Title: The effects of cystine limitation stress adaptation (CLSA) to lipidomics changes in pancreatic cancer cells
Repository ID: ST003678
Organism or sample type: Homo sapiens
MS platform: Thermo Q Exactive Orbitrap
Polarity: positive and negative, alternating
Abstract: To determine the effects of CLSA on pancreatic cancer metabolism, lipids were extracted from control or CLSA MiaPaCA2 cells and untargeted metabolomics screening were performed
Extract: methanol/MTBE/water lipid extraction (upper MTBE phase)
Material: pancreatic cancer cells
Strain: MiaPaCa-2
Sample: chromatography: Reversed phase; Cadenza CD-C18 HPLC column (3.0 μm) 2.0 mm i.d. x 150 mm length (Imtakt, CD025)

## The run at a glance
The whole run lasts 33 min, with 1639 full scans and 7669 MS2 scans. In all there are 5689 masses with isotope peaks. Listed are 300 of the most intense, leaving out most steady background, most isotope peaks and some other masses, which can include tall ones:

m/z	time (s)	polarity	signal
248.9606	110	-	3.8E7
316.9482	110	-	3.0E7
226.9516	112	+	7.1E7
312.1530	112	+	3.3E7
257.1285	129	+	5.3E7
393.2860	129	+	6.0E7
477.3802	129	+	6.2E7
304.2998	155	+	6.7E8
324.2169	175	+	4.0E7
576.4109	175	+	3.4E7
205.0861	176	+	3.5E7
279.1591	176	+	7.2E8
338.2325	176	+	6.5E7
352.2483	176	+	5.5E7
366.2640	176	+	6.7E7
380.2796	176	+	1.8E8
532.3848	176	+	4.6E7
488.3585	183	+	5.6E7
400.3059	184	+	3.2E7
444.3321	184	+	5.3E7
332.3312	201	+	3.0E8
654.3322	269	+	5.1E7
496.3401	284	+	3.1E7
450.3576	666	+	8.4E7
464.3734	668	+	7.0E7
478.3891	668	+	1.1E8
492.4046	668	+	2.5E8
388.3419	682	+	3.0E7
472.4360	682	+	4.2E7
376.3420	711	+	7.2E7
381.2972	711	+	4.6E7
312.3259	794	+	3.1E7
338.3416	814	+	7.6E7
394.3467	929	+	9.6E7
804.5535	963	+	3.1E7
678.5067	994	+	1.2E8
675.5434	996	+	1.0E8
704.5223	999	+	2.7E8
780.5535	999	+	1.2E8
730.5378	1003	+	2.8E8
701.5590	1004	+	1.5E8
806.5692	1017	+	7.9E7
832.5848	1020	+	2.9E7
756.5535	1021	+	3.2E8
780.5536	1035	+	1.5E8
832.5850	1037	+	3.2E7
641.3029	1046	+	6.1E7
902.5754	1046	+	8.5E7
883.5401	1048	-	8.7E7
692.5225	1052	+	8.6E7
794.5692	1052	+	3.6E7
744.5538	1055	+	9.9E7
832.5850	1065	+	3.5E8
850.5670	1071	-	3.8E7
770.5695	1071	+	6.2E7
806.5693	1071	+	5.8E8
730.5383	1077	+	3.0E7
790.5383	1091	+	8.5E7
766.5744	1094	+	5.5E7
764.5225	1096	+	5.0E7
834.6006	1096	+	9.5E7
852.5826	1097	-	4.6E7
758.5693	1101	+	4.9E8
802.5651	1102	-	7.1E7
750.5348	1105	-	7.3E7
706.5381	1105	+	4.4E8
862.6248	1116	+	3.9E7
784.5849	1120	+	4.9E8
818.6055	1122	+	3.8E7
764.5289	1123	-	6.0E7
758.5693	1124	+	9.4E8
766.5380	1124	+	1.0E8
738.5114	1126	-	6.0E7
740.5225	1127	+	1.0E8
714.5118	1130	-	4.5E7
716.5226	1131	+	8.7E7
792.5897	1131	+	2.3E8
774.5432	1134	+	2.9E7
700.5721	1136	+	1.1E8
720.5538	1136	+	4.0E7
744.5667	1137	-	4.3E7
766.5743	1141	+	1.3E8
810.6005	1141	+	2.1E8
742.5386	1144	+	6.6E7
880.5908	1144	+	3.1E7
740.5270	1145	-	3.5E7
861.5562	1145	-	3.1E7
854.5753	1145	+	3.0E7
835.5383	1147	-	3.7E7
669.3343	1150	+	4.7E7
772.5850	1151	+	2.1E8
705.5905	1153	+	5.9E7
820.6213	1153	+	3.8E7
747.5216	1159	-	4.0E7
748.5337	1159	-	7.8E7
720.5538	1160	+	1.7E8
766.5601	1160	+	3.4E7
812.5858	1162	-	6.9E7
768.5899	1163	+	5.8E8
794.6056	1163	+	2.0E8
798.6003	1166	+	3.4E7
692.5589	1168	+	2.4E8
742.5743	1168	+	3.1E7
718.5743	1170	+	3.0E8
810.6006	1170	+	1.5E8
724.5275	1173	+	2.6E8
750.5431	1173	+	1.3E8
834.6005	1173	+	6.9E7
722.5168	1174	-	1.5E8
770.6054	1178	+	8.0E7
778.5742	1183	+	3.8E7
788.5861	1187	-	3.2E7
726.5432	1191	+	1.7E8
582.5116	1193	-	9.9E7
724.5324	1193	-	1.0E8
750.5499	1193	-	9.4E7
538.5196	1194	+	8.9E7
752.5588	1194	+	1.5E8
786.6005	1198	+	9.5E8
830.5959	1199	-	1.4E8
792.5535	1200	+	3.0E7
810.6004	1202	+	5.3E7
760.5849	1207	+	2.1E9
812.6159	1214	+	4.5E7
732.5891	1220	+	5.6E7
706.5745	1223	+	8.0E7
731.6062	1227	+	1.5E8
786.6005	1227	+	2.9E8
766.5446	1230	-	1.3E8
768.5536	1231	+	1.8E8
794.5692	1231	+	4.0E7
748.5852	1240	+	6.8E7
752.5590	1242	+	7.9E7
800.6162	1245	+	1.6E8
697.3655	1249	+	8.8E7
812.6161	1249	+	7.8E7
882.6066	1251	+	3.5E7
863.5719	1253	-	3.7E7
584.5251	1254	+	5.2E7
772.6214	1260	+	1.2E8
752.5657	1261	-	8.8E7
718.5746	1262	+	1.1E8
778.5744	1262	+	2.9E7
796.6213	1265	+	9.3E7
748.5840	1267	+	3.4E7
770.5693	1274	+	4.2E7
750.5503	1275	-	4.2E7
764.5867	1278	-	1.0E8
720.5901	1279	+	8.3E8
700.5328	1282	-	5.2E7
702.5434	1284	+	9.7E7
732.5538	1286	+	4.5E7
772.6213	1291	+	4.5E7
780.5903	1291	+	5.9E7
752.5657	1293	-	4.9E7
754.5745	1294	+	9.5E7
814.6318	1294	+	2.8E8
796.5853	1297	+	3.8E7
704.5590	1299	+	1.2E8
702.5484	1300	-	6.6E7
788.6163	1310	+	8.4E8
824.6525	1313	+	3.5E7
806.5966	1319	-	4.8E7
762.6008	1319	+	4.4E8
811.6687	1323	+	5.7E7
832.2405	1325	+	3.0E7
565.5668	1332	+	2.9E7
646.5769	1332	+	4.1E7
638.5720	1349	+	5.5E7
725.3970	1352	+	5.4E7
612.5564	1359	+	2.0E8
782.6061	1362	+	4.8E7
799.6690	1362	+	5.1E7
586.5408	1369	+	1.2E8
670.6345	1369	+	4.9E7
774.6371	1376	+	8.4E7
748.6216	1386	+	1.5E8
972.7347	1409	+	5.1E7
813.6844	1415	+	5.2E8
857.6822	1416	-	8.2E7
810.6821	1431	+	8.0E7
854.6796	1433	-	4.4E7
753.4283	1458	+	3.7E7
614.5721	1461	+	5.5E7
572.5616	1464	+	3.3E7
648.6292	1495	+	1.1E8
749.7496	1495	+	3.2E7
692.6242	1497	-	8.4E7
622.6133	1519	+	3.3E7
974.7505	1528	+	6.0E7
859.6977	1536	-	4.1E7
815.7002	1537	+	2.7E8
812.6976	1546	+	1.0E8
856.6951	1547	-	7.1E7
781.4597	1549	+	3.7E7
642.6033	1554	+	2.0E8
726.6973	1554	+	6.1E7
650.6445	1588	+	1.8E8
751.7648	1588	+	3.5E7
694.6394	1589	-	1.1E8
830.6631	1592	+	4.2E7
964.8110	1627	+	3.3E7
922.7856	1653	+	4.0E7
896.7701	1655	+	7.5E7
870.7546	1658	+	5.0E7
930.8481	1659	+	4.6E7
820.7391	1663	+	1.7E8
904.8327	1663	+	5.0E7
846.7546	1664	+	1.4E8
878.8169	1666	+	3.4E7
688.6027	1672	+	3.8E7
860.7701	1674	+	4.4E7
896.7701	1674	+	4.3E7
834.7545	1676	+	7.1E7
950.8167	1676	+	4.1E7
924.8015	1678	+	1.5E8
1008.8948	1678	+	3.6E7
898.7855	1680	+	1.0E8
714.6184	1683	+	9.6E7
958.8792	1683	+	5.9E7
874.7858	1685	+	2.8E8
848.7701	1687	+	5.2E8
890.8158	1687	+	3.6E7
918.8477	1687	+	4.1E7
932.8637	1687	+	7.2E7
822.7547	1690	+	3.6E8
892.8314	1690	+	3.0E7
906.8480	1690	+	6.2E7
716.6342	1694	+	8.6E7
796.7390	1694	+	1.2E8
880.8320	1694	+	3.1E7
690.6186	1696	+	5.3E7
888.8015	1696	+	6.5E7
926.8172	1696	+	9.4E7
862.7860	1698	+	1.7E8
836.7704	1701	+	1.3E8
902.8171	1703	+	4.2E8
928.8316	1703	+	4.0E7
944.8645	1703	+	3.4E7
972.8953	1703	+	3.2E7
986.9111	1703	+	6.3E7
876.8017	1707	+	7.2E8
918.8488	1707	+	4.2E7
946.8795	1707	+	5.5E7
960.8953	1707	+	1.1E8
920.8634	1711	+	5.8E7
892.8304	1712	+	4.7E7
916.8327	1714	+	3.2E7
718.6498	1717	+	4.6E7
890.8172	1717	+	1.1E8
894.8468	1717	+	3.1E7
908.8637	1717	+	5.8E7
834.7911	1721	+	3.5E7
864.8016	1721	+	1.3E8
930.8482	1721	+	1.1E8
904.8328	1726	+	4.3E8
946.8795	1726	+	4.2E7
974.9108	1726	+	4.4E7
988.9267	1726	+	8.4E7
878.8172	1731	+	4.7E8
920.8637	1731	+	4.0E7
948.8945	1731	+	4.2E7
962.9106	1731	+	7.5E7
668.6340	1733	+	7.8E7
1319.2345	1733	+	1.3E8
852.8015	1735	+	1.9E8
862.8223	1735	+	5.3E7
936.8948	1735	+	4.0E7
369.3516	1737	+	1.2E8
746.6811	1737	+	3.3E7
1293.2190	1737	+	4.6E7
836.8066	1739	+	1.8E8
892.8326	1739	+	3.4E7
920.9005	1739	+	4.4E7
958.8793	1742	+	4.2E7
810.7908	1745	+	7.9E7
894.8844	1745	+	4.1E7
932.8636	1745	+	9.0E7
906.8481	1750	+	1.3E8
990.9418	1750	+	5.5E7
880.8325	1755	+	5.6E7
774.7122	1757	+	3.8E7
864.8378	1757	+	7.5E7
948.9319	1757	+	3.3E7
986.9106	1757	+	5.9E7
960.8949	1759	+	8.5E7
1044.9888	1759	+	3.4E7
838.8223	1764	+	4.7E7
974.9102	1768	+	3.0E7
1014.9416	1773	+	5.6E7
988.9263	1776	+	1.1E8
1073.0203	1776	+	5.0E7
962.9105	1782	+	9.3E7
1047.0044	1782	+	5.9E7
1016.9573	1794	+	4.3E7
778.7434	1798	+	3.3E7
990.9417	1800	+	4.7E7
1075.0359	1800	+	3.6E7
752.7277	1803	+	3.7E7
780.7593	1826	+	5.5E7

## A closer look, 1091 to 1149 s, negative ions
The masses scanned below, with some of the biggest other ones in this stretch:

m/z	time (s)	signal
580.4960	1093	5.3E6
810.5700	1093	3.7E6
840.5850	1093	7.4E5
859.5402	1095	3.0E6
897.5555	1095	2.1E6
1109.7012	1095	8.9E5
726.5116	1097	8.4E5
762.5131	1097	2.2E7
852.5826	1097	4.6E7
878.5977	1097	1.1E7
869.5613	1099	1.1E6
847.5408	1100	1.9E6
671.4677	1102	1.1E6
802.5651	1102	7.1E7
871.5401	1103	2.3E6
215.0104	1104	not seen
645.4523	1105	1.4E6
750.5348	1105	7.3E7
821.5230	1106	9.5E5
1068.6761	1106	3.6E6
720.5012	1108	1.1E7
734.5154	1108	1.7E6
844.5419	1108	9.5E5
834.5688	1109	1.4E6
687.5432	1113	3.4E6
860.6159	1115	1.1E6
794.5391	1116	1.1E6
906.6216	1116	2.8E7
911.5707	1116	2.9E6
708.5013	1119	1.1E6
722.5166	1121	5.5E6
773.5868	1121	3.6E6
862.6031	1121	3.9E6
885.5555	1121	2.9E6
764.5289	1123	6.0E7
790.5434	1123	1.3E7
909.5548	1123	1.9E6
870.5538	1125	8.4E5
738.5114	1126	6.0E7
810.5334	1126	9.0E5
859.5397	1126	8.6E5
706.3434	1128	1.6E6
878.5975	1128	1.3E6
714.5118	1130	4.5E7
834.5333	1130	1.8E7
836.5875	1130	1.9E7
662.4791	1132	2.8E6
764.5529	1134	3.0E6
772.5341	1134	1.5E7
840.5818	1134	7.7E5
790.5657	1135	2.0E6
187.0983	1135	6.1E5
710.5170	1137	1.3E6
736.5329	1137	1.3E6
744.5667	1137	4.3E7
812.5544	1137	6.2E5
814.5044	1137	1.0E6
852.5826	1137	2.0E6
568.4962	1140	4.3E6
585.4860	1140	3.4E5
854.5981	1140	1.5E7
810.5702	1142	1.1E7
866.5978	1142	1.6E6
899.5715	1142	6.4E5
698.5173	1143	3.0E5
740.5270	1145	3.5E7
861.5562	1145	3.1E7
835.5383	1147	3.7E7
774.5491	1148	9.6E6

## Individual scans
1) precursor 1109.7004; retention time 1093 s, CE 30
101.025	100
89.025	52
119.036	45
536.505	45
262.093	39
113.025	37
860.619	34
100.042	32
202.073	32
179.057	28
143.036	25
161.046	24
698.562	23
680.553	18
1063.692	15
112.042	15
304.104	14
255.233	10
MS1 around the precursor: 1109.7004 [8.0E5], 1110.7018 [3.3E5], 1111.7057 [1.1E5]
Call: Ion C55H101N2O20-, likely [M+HCOO]- of C54H100N2O18; structure open. Class: Sphingolipids.
Possible structures for C54H100N2O18 [M+HCOO]- (probability):
GA2 d18:1/16:0, CCCCCCCCCCCCCC=CC(O)C(COC1OC(CO)C(OC2OC(CO)C(OC3OC(CO)C(O)C(O)C3NC(C)=O)C(O)C2O)C(O)C1O)NC(=O)CCCCCCCCCCCCCCC (0.15)
GA2 d20:1/14:0, CCCCCCCCCCCCCCCC=CC(O)C(COC1OC(CO)C(OC2OC(CO)C(OC3OC(CO)C(O)C(O)C3NC(C)=O)C(O)C2O)C(O)C1O)NC(=O)CCCCCCCCCCCCC (0.05)
none of these (0.80)
Peak assignments:
1063.692 = C54H99N2O18-
304.104 = C12H18NO8-
262.093 = C10H16NO7-
255.233 = C16H31O2-
202.073 = C8H12NO5-
179.057 = C6H11O6-
161.046 = C6H9O5-
143.036 = C6H7O4-
119.036 = C4H7O4-
113.025 = C5H5O3-
101.025 = C4H5O3-
89.025 = C3H5O3-

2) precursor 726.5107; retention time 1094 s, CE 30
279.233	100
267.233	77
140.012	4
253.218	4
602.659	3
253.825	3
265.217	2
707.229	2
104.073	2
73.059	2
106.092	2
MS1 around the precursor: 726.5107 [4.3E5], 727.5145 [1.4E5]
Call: [M-H]- of PE 17:1_18:2, C40H74NO8P (rule-based lipid annotation).
Peak assignments:
279.233 = C18H31O2-
267.233 = C17H31O2-

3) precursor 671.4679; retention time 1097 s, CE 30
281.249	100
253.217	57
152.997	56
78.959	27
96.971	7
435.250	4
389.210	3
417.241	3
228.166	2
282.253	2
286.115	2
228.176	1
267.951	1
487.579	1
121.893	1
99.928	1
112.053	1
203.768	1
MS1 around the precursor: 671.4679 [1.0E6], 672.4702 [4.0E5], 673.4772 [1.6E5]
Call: Fragments are those of a phosphatidic acid. Mass fits PA 16:1_18:1, C37H69O8P, as [M-H]-.
Peak assignments:
281.249 = C18H33O2-
253.217 = C16H29O2-
152.997 = C3H6O5P-
96.971 = H2O4P-
78.959 = O3P-

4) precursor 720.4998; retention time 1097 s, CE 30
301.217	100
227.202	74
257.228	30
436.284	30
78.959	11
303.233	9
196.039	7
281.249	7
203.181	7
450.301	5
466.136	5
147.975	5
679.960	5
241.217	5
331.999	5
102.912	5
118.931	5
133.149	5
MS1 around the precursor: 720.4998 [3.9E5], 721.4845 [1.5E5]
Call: Ion C41H71NO7P-, likely [M-H]- of C41H72NO7P; structure open. Class: Glycerophospholipids.
Peak assignments:
450.301 = C22H45NO6P-
436.284 = C21H43NO6P-
303.233 = C20H31O2-
301.217 = C20H29O2-
281.249 = C18H33O2-
257.228 = C19H29-
241.217 = C15H29O2-
227.202 = C14H27O2-
203.181 = C15H23-
196.039 = C5H11NO5P-
78.959 = O3P-

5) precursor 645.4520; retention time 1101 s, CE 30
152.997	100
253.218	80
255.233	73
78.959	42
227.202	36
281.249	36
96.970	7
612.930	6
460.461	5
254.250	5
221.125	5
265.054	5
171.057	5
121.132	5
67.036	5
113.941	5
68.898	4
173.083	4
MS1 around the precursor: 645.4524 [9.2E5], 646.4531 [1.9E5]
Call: Lipid: PA 32:1 (C35H67O8P, [M-H]-).
Peak assignments:
281.249 = C18H33O2-
255.233 = C16H31O2-
253.218 = C16H29O2-
227.202 = C14H27O2-
173.083 = C8H13O4-
152.997 = C3H6O5P-
96.970 = H2O4P-
78.959 = O3P-

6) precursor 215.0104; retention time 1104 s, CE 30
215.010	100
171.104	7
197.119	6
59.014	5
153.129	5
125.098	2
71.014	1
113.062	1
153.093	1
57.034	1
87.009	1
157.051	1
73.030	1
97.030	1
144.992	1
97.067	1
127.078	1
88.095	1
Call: Fragments with one fitting formula: 87.009 C3H3O3-, 73.030 C3H5O2-, 71.014 C3H3O2-, 59.014 C2H3O2-, 57.034 C3H5O-.

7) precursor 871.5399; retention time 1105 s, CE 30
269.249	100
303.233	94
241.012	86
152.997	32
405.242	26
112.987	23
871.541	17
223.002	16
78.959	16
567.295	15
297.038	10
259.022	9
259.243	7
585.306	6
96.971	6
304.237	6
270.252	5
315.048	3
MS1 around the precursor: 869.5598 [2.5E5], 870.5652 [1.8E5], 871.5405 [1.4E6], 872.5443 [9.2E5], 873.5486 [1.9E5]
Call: [M-H]- of PI 37:4, C46H81O13P.
Peak assignments:
871.541 = C46H80O13P- precursor
585.306 = C26H50O12P-
567.295 = C26H48O11P-
405.242 = C20H38O6P-
303.233 = C20H31O2-
297.038 = C9H14O9P-
269.249 = C17H33O2-
259.243 = C19H31-
259.022 = C6H12O9P-
241.012 = C6H10O8P-
223.002 = C6H8O7P-
152.997 = C3H6O5P-
96.971 = H2O4P-
78.959 = O3P-

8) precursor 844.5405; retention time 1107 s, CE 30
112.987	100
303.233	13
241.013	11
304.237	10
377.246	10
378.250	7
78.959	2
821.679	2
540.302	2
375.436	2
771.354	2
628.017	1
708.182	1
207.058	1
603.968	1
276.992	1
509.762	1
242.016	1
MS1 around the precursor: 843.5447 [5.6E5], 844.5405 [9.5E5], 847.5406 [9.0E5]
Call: Tentative composition C45H80O12P-. What was isolated is the M+1 isotope of that ion.

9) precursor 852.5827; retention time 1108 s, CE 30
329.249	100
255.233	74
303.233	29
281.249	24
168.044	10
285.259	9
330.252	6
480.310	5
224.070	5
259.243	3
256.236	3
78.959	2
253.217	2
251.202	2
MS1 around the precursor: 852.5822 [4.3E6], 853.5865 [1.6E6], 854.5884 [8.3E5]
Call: A weak lead: PC 38:5, C46H82NO8P, [M+HCOO]-.
Peak assignments:
480.310 = C23H47NO7P-
329.249 = C22H33O2-
303.233 = C20H31O2-
285.259 = C21H33-
281.249 = C18H33O2-
255.233 = C16H31O2-
224.070 = C7H15NO5P-
168.044 = C4H11NO4P-

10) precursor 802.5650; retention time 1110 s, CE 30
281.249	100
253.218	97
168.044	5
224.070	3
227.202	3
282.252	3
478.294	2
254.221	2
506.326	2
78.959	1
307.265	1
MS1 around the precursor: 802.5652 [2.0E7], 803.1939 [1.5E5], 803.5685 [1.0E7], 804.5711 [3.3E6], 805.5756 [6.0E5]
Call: Ion C43H81NO10P-, likely [M+HCOO]- of C42H80NO8P; structure open. Class: Glycerophospholipids.
Peak assignments:
281.249 = C18H33O2-
253.218 = C16H29O2-
168.044 = C4H11NO4P-

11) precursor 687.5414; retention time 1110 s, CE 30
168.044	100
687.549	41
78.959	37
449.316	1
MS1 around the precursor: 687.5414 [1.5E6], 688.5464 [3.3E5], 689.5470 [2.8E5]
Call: Ion C38H76N2O6P-, likely [M-H]- of C38H77N2O6P; structure open.
Possible structures for C38H77N2O6P [M-H]- (probability):
CCCCCCCCCCCCCC=CC(O)C(COP(=O)(O)OCCN(C)C)NC(=O)CCCCCCCCCCCCCCC (0.21)
none of these (0.79)
Peak assignments:
687.549 = C38H76N2O6P- precursor
168.044 = C4H11NO4P-
78.959 = O3P-

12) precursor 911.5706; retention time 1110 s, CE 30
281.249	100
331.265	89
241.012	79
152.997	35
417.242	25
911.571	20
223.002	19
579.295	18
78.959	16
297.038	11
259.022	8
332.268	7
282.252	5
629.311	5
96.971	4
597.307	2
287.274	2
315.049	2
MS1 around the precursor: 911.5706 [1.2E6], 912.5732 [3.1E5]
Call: phosphatidylinositol; PI 18:1_22:4; C49H85O13P; [M-H]-.
Peak assignments:
911.571 = C49H84O13P- precursor
629.311 = C31H50O11P-
579.295 = C27H48O11P-
417.242 = C21H38O6P-
331.265 = C22H35O2-
297.038 = C9H14O9P-
281.249 = C18H33O2-
259.022 = C6H12O9P-
241.012 = C6H10O8P-
223.002 = C6H8O7P-
152.997 = C3H6O5P-
96.971 = H2O4P-
78.959 = O3P-

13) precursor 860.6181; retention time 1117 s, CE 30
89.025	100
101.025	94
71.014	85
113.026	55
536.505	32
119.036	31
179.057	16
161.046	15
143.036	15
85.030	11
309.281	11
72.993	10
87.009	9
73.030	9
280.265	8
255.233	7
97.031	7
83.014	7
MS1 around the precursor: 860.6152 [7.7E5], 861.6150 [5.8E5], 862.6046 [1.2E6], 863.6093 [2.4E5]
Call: Fragments with one fitting formula: 89.025 C3H5O3-, 87.009 C3H3O3-, 85.030 C4H5O2-, 83.014 C4H3O2-, 73.030 C3H5O2-, 72.993 C2HO3-, 71.014 C3H3O2-.

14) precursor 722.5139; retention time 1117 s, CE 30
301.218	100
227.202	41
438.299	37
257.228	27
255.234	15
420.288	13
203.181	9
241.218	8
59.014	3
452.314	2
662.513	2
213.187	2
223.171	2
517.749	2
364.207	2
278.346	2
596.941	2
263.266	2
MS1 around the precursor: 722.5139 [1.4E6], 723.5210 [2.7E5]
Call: Ion C41H73NO7P-, likely [M-H]- of C41H74NO7P; structure open. Class: Glycerophospholipids.
Peak assignments:
438.299 = C21H45NO6P-
420.288 = C21H43NO5P-
301.218 = C20H29O2-
257.228 = C19H29-
255.234 = C16H31O2-
241.218 = C15H29O2-
227.202 = C14H27O2-
203.181 = C15H23-

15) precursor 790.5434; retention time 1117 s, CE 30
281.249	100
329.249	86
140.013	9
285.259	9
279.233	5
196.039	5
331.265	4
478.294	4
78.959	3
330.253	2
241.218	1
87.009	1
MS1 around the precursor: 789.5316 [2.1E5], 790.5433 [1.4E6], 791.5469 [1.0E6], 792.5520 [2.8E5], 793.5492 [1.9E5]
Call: Lipid: PE 18:1_22:5 (C45H78NO8P, [M-H]-). Chain lengths come from the fragments; sn-positions and double-bond positions are open.
Peak assignments:
331.265 = C22H35O2-
329.249 = C22H33O2-
285.259 = C21H33-
281.249 = C18H33O2-
279.233 = C18H31O2-
196.039 = C5H11NO5P-
140.013 = C2H7NO4P-

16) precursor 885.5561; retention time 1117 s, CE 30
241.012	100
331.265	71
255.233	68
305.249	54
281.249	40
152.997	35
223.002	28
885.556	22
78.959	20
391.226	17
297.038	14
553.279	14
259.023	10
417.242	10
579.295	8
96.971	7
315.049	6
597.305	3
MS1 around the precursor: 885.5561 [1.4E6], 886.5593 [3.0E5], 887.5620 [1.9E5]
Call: Ion C47H82O13P-, likely [M-H]- of C47H83O13P; structure open. Class: Glycerophospholipids.
Peak assignments:
885.556 = C47H82O13P- precursor
579.295 = C27H48O11P-
553.279 = C25H46O11P-
391.226 = C19H36O6P-
331.265 = C22H35O2-
315.049 = C9H16O10P-
305.249 = C20H33O2-
297.038 = C9H14O9P-
281.249 = C18H33O2-
259.023 = C6H12O9P-
255.233 = C16H31O2-
241.012 = C6H10O8P-
223.002 = C6H8O7P-
152.997 = C3H6O5P-
96.971 = H2O4P-
78.959 = O3P-

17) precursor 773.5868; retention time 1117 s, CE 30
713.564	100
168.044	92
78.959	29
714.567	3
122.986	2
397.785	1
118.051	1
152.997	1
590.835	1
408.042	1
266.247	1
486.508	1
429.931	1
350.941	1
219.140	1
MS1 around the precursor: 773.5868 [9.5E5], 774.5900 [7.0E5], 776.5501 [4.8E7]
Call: Ion C42H82N2O8P-, likely [M+HCOO]- of C41H81N2O6P; structure open.
Peak assignments:
713.564 = C40H78N2O6P-
168.044 = C4H11NO4P-
78.959 = O3P-

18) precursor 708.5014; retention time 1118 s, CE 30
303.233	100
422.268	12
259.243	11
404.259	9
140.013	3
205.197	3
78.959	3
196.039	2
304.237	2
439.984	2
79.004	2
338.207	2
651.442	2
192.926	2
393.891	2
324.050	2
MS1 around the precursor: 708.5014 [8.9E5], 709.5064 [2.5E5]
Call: Ion C40H71NO7P-, likely [M-H]- of C40H72NO7P; structure open. Class: Glycerophospholipids.
Peak assignments:
422.268 = C20H41NO6P-
404.259 = C20H39NO5P-
303.233 = C20H31O2-
259.243 = C19H31-

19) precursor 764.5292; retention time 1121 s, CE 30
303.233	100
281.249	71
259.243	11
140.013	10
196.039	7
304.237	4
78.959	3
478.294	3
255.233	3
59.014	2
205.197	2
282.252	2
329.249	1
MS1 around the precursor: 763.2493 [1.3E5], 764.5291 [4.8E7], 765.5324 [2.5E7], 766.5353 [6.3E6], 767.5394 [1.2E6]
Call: Ion C43H75NO8P-, likely [M-H]- of C43H76NO8P; structure open. Class: Glycerophospholipids.
Peak assignments:
303.233 = C20H31O2-
281.249 = C18H33O2-
259.243 = C19H31-
196.039 = C5H11NO5P-
140.013 = C2H7NO4P-

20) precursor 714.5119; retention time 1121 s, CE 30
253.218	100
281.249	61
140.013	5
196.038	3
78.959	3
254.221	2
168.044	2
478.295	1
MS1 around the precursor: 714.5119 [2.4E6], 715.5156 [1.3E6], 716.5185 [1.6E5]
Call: [M-H]- of PE 16:1_18:1, C39H74NO8P (rule-based lipid annotation).
Peak assignments:
281.249 = C18H33O2-
253.218 = C16H29O2-
140.013 = C2H7NO4P-

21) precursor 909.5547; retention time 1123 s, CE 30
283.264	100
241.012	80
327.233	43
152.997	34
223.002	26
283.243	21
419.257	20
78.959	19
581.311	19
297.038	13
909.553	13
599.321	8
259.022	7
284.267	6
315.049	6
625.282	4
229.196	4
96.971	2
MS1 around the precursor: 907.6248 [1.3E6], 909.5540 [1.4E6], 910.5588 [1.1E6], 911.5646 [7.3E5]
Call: phosphatidylinositol; PI 18:0_22:6; C49H83O13P; [M-H]-.
Peak assignments:
909.553 = C49H82O13P- precursor
581.311 = C27H50O11P-
419.257 = C21H40O6P-
327.233 = C22H31O2-
315.049 = C9H16O10P-
297.038 = C9H14O9P-
283.264 = C18H35O2-
283.243 = C21H31-
259.022 = C6H12O9P-
241.012 = C6H10O8P-
223.002 = C6H8O7P-
152.997 = C3H6O5P-
78.959 = O3P-

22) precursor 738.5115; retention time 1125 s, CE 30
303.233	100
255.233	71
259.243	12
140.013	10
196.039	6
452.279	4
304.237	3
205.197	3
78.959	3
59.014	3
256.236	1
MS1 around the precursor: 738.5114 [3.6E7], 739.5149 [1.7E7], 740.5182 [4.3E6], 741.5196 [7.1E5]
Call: Lipid: PE 16:0_20:4 (C41H74NO8P, [M-H]-).
Peak assignments:
303.233 = C20H31O2-
259.243 = C19H31-
255.233 = C16H31O2-
196.039 = C5H11NO5P-
140.013 = C2H7NO4P-

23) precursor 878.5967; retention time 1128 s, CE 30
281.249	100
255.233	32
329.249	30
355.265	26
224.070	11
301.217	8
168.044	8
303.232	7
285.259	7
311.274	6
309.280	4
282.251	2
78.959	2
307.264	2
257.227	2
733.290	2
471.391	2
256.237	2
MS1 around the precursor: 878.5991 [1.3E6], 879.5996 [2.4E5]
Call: Ion C49H85NO10P-, likely [M+HCOO]- of C48H84NO8P; structure open. Class: Glycerophospholipids. This scan alone may not settle the call.
Peak assignments:
355.265 = C24H35O2-
329.249 = C22H33O2-
311.274 = C23H35-
303.232 = C20H31O2-
301.217 = C20H29O2-
285.259 = C21H33-
281.249 = C18H33O2-
255.233 = C16H31O2-
224.070 = C7H15NO5P-
168.044 = C4H11NO4P-

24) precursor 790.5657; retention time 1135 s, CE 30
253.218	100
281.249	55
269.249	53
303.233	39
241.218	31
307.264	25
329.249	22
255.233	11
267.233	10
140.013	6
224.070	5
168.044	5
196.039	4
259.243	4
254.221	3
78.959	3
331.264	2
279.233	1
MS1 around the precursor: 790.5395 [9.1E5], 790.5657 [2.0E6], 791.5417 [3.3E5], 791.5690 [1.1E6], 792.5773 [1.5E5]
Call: Tentative composition C42H80NO12-. Another ion of the same compound would help confirm this.
Peak assignments:
329.249 = C22H33O2-
307.264 = C20H35O2-
303.233 = C20H31O2-
281.249 = C18H33O2-
269.249 = C17H33O2-
267.233 = C17H31O2-
255.233 = C16H31O2-
253.218 = C16H29O2-
241.218 = C15H29O2-

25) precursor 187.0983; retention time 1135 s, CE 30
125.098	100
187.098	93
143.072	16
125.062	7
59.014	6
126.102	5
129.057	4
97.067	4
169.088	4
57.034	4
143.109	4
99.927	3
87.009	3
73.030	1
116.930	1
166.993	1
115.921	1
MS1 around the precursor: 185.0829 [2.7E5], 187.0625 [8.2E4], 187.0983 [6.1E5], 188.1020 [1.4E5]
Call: Tentative composition C9H15O4-. This spectrum alone may not be enough to confirm it.
Peak assignments:
187.098 = C9H15O4- precursor
169.088 = C9H13O3-
143.072 = C7H11O3-
125.098 = C8H13O-
125.062 = C7H9O2-
97.067 = C6H9O-
59.014 = C2H3O2-

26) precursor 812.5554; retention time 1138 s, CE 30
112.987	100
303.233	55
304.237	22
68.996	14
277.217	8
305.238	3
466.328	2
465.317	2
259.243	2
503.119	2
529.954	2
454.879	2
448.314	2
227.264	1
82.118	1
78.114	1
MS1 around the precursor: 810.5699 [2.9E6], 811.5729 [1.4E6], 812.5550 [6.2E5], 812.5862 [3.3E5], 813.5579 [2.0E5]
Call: Tentative composition C42H77F3NO10-. Another ion of the same compound would help confirm this.

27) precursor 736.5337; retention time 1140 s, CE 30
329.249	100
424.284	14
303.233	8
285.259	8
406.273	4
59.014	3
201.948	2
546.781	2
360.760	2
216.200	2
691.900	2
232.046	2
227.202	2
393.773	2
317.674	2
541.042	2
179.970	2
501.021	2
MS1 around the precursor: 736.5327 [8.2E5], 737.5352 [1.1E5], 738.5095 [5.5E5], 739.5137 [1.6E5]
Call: Ranked ion formulas (unconfirmed): C42H74NO9- 0.17.

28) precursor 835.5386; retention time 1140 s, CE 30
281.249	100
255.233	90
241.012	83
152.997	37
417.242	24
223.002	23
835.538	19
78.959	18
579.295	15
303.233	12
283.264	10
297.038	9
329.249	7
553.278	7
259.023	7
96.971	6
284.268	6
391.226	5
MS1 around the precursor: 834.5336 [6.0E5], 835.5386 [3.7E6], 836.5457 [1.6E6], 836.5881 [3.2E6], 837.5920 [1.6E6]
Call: Level 3: PI 16:0_18:1 | C43H81O13P | [M-H]-.
Peak assignments:
835.538 = C43H80O13P- precursor
579.295 = C27H48O11P-
553.278 = C25H46O11P-
417.242 = C21H38O6P-
391.226 = C19H36O6P-
329.249 = C22H33O2-
303.233 = C20H31O2-
297.038 = C9H14O9P-
283.264 = C18H35O2-
281.249 = C18H33O2-
259.023 = C6H12O9P-
255.233 = C16H31O2-
241.012 = C6H10O8P-
223.002 = C6H8O7P-
152.997 = C3H6O5P-
96.971 = H2O4P-
78.959 = O3P-

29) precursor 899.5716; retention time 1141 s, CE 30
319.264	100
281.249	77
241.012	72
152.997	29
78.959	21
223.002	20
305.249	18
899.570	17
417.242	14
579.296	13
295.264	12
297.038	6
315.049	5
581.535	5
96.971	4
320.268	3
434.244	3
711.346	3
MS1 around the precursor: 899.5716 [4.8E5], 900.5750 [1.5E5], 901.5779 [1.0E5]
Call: Ion C48H84O13P-, likely [M-H]- of C48H85O13P; structure open. Class: Glycerophospholipids.
Peak assignments:
899.570 = C48H84O13P- precursor
579.296 = C27H48O11P-
319.264 = C21H35O2-
315.049 = C9H16O10P-
305.249 = C20H33O2-
297.038 = C9H14O9P-
295.264 = C19H35O2-
281.249 = C18H33O2-
241.012 = C6H10O8P-
223.002 = C6H8O7P-
152.997 = C3H6O5P-
96.971 = H2O4P-
78.959 = O3P-

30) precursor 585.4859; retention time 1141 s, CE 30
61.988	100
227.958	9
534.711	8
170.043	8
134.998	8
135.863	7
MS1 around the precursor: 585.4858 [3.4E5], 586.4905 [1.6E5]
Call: Ranked ion formulas (unconfirmed): C33H65N2O6- 0.12.

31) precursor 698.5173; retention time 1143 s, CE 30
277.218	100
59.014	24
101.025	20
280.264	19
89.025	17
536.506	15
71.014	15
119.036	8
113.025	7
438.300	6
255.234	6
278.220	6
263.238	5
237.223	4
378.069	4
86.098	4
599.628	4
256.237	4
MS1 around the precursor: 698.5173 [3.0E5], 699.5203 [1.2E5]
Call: Fragments with one fitting formula: 89.025 C3H5O3-, 71.014 C3H3O2-, 59.014 C2H3O2-.

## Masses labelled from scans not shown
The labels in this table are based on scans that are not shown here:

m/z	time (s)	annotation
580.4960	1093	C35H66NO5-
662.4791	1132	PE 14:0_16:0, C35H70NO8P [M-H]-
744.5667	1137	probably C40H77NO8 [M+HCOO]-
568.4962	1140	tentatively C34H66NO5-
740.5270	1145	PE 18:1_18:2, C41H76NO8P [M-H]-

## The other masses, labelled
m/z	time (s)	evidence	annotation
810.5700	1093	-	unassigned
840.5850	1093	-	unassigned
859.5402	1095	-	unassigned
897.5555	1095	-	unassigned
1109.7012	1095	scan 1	probably C54H100N2O18 [M+HCOO]-
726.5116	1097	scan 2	PE 17:1_18:2, C40H74NO8P [M-H]-
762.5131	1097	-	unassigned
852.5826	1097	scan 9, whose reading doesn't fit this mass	unassigned
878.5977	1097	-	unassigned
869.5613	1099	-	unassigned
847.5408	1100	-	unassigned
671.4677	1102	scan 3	PA 16:1_18:1, C37H69O8P [M-H]-
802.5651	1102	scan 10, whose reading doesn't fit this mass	unassigned
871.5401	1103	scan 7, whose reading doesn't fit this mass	unassigned
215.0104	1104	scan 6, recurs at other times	unassigned (perhaps background, or a peak's tail)
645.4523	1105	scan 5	PA 32:1, C35H67O8P [M-H]-
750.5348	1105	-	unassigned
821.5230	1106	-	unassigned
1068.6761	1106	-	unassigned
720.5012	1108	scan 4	probably C41H72NO7P [M-H]-
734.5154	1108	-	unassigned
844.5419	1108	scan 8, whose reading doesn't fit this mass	unassigned
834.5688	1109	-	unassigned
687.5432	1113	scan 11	probably C38H77N2O6P [M-H]-
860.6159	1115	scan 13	unassigned
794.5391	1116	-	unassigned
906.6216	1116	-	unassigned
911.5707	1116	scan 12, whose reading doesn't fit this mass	unassigned
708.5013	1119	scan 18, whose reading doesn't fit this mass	unassigned
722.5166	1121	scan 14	probably C41H74NO7P [M-H]-
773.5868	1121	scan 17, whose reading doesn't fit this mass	unassigned
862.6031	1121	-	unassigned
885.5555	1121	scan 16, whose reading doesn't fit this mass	unassigned
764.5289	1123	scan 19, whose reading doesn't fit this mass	unassigned
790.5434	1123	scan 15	PE 18:1_22:5, C45H78NO8P [M-H]-
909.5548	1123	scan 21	PI 18:0_22:6, C49H83O13P [M-H]-
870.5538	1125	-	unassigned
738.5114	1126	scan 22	PE 16:0_20:4, C41H74NO8P [M-H]-
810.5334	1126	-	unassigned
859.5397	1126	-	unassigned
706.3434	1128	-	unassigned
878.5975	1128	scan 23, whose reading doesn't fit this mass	unassigned
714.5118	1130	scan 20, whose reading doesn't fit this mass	unassigned
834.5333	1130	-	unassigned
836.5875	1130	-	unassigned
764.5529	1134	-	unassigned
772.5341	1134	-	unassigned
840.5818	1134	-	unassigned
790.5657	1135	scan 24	tentatively C42H80NO12-
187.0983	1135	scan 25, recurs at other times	tentatively C9H15O4- (perhaps background, or a peak's tail)
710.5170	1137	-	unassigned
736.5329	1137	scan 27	unassigned
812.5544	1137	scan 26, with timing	tentatively C42H77F3NO10-, though it may just be [M+HCOO+HCOONa]- of the molecule that gives 744.5667 (C40H77NO8)
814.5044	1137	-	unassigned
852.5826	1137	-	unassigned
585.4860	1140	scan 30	unassigned
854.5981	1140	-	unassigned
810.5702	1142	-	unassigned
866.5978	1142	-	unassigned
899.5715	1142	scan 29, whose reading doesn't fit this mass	unassigned
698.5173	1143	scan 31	unassigned
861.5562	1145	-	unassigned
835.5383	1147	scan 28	PI 16:0_18:1, C43H81O13P [M-H]-
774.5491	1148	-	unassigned